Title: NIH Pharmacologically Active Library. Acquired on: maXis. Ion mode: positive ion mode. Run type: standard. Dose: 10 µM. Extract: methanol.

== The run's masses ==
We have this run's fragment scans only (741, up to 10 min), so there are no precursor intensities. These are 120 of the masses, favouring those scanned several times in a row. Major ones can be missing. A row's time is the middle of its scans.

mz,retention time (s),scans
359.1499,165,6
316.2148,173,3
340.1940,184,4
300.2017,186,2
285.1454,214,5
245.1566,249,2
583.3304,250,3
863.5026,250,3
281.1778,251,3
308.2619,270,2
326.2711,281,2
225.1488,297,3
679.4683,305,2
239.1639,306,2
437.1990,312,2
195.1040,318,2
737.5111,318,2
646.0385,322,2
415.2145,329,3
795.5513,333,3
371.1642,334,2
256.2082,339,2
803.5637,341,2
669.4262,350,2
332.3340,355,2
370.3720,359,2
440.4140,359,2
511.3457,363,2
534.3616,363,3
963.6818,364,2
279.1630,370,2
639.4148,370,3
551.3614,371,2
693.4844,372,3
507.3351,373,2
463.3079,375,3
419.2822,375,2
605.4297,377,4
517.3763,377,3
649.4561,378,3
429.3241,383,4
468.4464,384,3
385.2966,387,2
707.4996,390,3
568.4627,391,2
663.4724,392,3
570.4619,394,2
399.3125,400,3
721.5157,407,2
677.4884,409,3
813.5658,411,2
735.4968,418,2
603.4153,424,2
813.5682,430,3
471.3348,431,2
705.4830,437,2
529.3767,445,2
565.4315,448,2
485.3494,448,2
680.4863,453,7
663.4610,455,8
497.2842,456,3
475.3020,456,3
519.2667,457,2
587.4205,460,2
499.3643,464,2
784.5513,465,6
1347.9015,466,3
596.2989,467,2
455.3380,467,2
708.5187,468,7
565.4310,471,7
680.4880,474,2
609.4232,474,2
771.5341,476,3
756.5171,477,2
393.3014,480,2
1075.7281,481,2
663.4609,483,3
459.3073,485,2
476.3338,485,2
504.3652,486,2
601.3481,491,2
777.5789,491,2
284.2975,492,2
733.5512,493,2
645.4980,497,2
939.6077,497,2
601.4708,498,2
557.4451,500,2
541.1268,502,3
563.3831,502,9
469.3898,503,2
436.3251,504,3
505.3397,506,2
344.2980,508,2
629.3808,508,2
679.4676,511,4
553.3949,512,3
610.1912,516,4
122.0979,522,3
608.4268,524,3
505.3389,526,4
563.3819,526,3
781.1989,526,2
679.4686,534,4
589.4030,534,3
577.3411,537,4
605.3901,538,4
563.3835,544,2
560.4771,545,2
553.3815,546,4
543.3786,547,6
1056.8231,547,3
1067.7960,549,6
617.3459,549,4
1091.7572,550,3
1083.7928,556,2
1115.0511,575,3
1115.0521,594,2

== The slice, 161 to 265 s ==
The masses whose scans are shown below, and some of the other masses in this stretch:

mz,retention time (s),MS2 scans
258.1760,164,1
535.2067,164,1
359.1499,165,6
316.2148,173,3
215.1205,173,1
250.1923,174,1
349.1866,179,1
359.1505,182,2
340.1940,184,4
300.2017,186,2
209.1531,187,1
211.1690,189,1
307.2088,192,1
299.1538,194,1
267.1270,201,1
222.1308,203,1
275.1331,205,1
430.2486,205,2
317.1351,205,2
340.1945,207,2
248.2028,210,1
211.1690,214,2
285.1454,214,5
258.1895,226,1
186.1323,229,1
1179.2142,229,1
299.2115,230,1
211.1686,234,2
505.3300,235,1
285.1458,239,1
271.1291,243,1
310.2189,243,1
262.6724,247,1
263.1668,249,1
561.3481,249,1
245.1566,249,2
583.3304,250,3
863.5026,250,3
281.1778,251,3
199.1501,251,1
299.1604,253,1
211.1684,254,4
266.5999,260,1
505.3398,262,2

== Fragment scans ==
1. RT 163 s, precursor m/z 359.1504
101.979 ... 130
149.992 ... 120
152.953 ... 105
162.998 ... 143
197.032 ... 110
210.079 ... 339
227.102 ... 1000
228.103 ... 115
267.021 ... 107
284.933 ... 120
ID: [M+H]+ of C16H18N6O4; probably 2-Phenylaminoadenosine, Nc1nc(Nc2ccccc2)nc2c1ncn2C1OC(CO)C(O)C1O or a near isomer. A better scan would help confirm this. Estimated probability 0.72.
Chance of each structure for C16H18N6O4 [M+H]+: 2-Phenylaminoadenosine, Nc1nc(Nc2ccccc2)nc2c1ncn2C1OC(CO)C(O)C1O 27% | other 73%

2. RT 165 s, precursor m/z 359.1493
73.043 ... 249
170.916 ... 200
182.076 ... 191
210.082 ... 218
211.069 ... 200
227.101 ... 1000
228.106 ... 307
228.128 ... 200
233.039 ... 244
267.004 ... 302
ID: [M+H]+ of C16H18N6O4; probably 2-Phenylaminoadenosine, Nc1nc(Nc2ccccc2)nc2c1ncn2C1OC(CO)C(O)C1O or a near isomer. A better scan would help confirm this. Estimated probability 0.74.
Chance of each structure for C16H18N6O4 [M+H]+: 2-Phenylaminoadenosine, Nc1nc(Nc2ccccc2)nc2c1ncn2C1OC(CO)C(O)C1O 27% | other 73%

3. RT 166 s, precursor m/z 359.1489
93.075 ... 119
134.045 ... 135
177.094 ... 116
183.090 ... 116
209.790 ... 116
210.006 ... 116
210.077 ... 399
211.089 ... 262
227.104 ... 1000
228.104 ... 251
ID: Mass differences fit C5H8O4 to 227.104. [M+H]+ of C16H18N6O4; probably 2-Phenylaminoadenosine, Nc1nc(Nc2ccccc2)nc2c1ncn2C1OC(CO)C(O)C1O or a near isomer. Estimated probability 0.79.
Chance of each structure for C16H18N6O4 [M+H]+: 2-Phenylaminoadenosine, Nc1nc(Nc2ccccc2)nc2c1ncn2C1OC(CO)C(O)C1O 38% | other 62%

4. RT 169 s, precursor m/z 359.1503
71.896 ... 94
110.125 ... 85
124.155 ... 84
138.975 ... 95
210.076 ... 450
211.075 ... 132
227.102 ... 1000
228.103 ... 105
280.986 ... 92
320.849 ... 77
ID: [M+H]+ of C16H18N6O4; a weak lead is 2-Phenylaminoadenosine, Nc1nc(Nc2ccccc2)nc2c1ncn2C1OC(CO)C(O)C1O or something close to it. Estimated probability 0.65.
Chance of each structure for C16H18N6O4 [M+H]+: 2-Phenylaminoadenosine, Nc1nc(Nc2ccccc2)nc2c1ncn2C1OC(CO)C(O)C1O 43% | other 57%

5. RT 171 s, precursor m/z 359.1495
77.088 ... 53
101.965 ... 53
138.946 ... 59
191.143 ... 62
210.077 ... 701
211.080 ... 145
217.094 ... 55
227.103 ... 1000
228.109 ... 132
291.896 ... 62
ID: Mass differences fit C5H8O4 to 227.103. [M+H]+ of C16H18N6O4; probably 2-Phenylaminoadenosine, Nc1nc(Nc2ccccc2)nc2c1ncn2C1OC(CO)C(O)C1O or a near isomer. A better scan would help confirm this. Estimated probability 0.71.
Chance of each structure for C16H18N6O4 [M+H]+: 2-Phenylaminoadenosine, Nc1nc(Nc2ccccc2)nc2c1ncn2C1OC(CO)C(O)C1O 24% | other 76%

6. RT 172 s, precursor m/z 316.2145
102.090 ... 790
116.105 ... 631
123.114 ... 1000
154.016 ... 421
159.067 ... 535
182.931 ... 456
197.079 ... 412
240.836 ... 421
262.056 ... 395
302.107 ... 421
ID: Tentative composition C16H30NO5+. A better scan would help confirm this. Much of the strong signal is not assigned to this ion.

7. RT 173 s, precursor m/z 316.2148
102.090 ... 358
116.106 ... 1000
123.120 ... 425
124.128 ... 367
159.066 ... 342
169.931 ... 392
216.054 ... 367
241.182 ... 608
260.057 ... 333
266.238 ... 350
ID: Mass differences fit C2H5NO2 to 241.182. Tentative composition C16H30NO5+. A better scan would help confirm this. Much of the strong signal is not assigned to this ion.

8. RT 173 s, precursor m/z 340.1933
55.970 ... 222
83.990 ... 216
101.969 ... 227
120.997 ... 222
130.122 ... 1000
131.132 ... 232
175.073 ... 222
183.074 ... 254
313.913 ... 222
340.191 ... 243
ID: Fragment formulas: 175.073 C11H11O2+, 130.122 C7H16NO+. [M]+ of C21H26NO3; best candidate, uncertain: mepenzolate, C[N+]1(C)CCCC(OC(=O)C(O)(c2ccccc2)c2ccccc2)C1. Much of the strong signal is not assigned to this ion.

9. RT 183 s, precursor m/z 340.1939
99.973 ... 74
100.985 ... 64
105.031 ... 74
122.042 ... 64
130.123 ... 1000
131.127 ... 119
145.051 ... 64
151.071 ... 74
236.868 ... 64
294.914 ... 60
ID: Assigned ions: 130.123 C7H16NO+, 105.031 C7H5O+. Tentative composition C21H26NO3+. Estimated probability 0.79. Class: Benzene and substituted derivatives.

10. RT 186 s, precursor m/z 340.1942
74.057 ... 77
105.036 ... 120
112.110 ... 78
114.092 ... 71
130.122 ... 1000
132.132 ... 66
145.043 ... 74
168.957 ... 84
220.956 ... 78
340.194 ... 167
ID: Tentative composition C21H26NO3+. Estimated probability 0.77. Class: Benzene and substituted derivatives. A better scan would help confirm this.

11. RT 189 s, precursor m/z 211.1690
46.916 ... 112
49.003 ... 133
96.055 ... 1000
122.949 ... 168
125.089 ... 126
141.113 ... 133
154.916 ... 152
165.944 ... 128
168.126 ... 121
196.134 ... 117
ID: Fragments: 168.126 C7H14N5+, 141.113 C6H13N4+, 96.055 C4H6N3+. [M+H]+ of C9H18N6; best candidate, uncertain: altretamine, CN(C)c1nc(N(C)C)nc(N(C)C)n1. Estimated probability 0.61.
Chance of each structure for C9H18N6 [M+H]+: altretamine, CN(C)c1nc(N(C)C)nc(N(C)C)n1 61% | other 39%

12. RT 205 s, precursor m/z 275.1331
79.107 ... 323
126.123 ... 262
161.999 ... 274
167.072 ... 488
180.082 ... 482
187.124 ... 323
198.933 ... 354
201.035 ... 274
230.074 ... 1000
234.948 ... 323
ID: Mass differences fit C2H7N to 230.074. [M+H]+ of C16H19ClN2, probably chlorpheniramine, CN(C)CCC(c1ccc(Cl)cc1)c1ccccn1. Much of the strong signal is not assigned to this ion.

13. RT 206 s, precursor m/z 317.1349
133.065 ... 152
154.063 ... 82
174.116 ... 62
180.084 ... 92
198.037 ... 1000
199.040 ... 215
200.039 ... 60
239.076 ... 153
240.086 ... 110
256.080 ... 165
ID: [M+H]+ of C17H20N2O2S; best candidate, uncertain: Tinoridine, CCOC(=O)c1c(N)sc2c1CCN(Cc1ccccc1)C2. Estimated probability 0.61.
Chance of each structure for C17H20N2O2S [M+H]+: Tinoridine, CCOC(=O)c1c(N)sc2c1CCN(Cc1ccccc1)C2 61% | other 39%

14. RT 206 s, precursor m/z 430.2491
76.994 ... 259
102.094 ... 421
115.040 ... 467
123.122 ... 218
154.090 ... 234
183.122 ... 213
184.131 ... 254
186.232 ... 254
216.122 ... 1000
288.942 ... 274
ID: Tentative composition C21H36NO8+. A better scan would help confirm this. Much of the strong signal is not assigned to this ion.

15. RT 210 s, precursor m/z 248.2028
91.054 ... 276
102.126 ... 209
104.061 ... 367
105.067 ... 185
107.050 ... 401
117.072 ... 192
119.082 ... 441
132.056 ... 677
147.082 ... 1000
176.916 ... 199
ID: Assigned ions: 147.082 C10H11O+, 107.050 C7H7O+. [M+H]+ of C16H25NO; a weak lead is 7-OH-DPAT, CCCN(CCC)C1CCc2ccc(O)cc2C1 or something close to it. Much of the strong signal is not assigned to this ion.

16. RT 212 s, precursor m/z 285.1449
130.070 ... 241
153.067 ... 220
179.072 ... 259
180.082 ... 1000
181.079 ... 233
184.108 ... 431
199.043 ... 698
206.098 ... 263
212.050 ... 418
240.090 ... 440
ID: Fragments: 212.050 C13H10NS+, 206.098 C12H16NS+, 181.079 C9H13N2S+, 130.070 C6H12NS+. [M+H]+ of C17H20N2S; best candidate, uncertain: promazine, CN(C)CCCN1c2ccccc2Sc2ccccc21. Estimated probability 0.61.
Chance of each structure for C17H20N2S [M+H]+: promazine, CN(C)CCCN1c2ccccc2Sc2ccccc21 61% | other 39%

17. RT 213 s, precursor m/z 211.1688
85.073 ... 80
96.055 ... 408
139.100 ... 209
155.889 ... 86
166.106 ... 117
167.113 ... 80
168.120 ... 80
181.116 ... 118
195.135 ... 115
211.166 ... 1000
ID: Assigned ions: 195.135 C8H15N6+, 96.055 C4H6N3+. [M+H]+ of C9H18N6: altretamine, CN(C)c1nc(N(C)C)nc(N(C)C)n1.

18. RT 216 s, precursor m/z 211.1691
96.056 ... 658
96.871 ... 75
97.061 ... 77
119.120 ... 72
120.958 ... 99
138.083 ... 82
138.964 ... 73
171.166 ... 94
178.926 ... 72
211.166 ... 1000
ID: [M+H]+ of C9H18N6; best candidate, uncertain: altretamine, CN(C)c1nc(N(C)C)nc(N(C)C)n1.

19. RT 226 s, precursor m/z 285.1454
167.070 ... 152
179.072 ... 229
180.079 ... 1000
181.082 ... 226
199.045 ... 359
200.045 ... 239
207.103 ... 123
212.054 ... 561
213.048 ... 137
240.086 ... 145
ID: Mass differences fit C2H7N to 240.086. [M+H]+ of C17H20N2S; best candidate, uncertain: Promethazine, CC(CN1c2ccccc2Sc2ccccc21)N(C)C. A better scan would help confirm this. Estimated probability 0.61.
Chance of each structure for C17H20N2S [M+H]+: Promethazine, CC(CN1c2ccccc2Sc2ccccc21)N(C)C 61% | other 39%

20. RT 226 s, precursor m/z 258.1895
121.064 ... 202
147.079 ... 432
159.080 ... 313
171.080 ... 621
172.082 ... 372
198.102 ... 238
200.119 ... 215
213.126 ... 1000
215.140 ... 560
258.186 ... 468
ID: Assigned ions: 215.140 C15H19O+, 213.126 C15H17O+, 171.080 C12H11O+. Tentative composition C17H24NO+. Estimated probability 0.80.

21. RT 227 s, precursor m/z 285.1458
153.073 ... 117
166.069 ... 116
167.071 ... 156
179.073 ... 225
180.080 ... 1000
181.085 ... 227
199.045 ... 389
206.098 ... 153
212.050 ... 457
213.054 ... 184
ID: Likely calcium adduct ion: CaC12H25N2O3+. Estimated probability 0.66.

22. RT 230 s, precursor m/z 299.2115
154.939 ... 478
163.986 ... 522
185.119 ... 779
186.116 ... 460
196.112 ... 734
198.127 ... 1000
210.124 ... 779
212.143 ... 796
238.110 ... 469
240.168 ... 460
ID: Tentative composition C19H27N2O+. Another ion of the same compound would help confirm this. Much of the strong signal is not assigned to this ion.

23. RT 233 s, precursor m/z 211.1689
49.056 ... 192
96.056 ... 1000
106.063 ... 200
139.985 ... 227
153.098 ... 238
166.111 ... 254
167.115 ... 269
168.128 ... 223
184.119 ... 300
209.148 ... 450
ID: Mass differences fit C2H7N to 166.111. [M+H]+ of C9H18N6: altretamine, CN(C)c1nc(N(C)C)nc(N(C)C)n1.

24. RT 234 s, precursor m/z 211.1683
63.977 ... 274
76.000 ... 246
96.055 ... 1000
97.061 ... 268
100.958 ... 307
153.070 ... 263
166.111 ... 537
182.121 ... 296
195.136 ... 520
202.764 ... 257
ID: Mass differences fit C2H7N to 166.111. Assigned ions: 195.136 C8H15N6+, 96.055 C4H6N3+. [M+H]+ of C9H18N6: altretamine, CN(C)c1nc(N(C)C)nc(N(C)C)n1. Much of the strong signal is not assigned to this ion.

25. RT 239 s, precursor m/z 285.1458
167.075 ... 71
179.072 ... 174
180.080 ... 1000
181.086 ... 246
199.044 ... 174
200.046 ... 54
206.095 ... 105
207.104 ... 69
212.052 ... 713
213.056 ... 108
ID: Likely calcium adduct ion: CaC12H25N2O3+. Estimated probability 0.66.

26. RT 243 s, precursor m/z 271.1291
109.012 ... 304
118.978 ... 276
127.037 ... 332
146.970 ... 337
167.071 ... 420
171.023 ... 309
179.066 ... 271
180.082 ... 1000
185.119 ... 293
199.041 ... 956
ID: Tentative composition C16H19N2S+. Much of the strong signal is not assigned to this ion.

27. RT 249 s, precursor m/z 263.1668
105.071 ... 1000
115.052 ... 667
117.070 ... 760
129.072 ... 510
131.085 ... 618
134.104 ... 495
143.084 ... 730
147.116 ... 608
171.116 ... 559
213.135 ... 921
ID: Assigned ions: 117.070 C9H9+, 105.071 C8H9+. Tentative composition C16H23O3+. Estimated probability 0.61.

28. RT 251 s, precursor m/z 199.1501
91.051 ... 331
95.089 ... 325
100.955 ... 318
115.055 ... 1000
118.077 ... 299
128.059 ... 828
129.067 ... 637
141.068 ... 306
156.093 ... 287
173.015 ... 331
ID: Peaks explained: 141.068 C11H9+, 115.055 C9H7+. Tentative composition C15H19+. Much of the strong signal is not assigned to this ion.

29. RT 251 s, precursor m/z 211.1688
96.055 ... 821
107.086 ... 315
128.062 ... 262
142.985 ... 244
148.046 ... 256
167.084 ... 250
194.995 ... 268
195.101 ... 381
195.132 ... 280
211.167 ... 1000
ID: [M+H]+ of C9H18N6, probably altretamine, CN(C)c1nc(N(C)C)nc(N(C)C)n1.

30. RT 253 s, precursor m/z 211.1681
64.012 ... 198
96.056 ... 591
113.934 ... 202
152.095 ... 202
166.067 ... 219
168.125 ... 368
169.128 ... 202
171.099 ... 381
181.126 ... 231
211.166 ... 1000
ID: Mass differences fit C3H9N to 152.095. Fragments: 168.125 C7H14N5+, 96.056 C4H6N3+. [M+H]+ of C9H18N6; best candidate, uncertain: altretamine, CN(C)c1nc(N(C)C)nc(N(C)C)n1. Much of the strong signal is not assigned to this ion.

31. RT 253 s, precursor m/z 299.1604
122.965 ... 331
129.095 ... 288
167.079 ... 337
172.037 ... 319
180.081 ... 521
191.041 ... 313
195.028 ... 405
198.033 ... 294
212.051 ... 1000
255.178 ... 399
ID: Assigned ions: 212.051 C13H10NS+, 180.081 C13H10N+. Tentative composition C18H23N2S+. Much of the strong signal is not assigned to this ion.

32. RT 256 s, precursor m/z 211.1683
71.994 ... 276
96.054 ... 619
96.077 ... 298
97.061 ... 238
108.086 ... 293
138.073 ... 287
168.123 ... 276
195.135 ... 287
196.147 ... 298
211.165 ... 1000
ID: Fragment formulas: 195.135 C8H15N6+, 96.054 C4H6N3+. [M+H]+ of C9H18N6; best candidate, uncertain: altretamine, CN(C)c1nc(N(C)C)nc(N(C)C)n1. Much of the strong signal is not assigned to this ion.

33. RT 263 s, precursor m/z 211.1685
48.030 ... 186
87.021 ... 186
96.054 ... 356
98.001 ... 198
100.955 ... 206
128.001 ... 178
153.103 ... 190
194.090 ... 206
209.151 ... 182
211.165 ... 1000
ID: Composition C9H19N6+; not identified further. A better scan would help confirm this. Much of the strong signal is not assigned to this ion.

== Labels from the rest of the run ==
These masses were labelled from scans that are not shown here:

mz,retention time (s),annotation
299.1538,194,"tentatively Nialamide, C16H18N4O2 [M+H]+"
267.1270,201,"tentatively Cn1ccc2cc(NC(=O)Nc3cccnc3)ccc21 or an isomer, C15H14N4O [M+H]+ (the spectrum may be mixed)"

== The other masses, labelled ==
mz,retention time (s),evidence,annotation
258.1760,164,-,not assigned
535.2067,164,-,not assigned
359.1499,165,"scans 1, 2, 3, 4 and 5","likely 2-Phenylaminoadenosine or an isomer, C16H18N6O4 [M+H]+"
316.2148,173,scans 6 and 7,tentatively C16H30NO5+ (the spectrum may be mixed)
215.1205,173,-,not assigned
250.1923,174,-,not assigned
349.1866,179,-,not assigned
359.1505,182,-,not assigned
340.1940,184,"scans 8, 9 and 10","tentatively mepenzolate, C21H26NO3 [M]+ (the spectrum may be mixed)"
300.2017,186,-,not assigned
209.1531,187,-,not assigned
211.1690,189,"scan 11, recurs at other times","tentatively altretamine, C9H18N6 [M+H]+ (perhaps background, or a peak's tail)"
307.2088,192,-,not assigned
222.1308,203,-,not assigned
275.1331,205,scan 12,"likely chlorpheniramine, C16H19ClN2 [M+H]+ (the spectrum may be mixed)"
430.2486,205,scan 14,tentatively C21H36NO8+ (the spectrum may be mixed)
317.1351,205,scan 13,"tentatively Tinoridine, C17H20N2O2S [M+H]+"
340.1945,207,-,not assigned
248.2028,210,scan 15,"tentatively 7-OH-DPAT or an isomer, C16H25NO [M+H]+ (the spectrum may be mixed)"
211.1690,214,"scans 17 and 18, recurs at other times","likely altretamine, C9H18N6 [M+H]+ (perhaps background, or a peak's tail)"
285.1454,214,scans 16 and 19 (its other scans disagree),"tentatively promazine, C17H20N2S [M+H]+"
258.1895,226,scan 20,tentatively C17H24NO+
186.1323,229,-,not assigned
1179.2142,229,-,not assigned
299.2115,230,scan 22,tentatively C19H27N2O+ (the spectrum may be mixed)
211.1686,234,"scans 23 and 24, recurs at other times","likely altretamine, C9H18N6 [M+H]+ (perhaps background, or a peak's tail)"
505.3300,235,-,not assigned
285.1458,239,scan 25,probably a calcium adduct ion
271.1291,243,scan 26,tentatively C16H19N2S+ (the spectrum may be mixed)
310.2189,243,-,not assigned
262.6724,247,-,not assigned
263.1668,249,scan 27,tentatively C16H23O3+
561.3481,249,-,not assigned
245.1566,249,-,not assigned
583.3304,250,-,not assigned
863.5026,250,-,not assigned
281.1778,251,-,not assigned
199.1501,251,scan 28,tentatively C15H19+ (the spectrum may be mixed)
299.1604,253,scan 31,tentatively C18H23N2S+ (the spectrum may be mixed)
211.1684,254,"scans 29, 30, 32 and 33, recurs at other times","likely altretamine, C9H18N6 [M+H]+ (perhaps background, or a peak's tail)"
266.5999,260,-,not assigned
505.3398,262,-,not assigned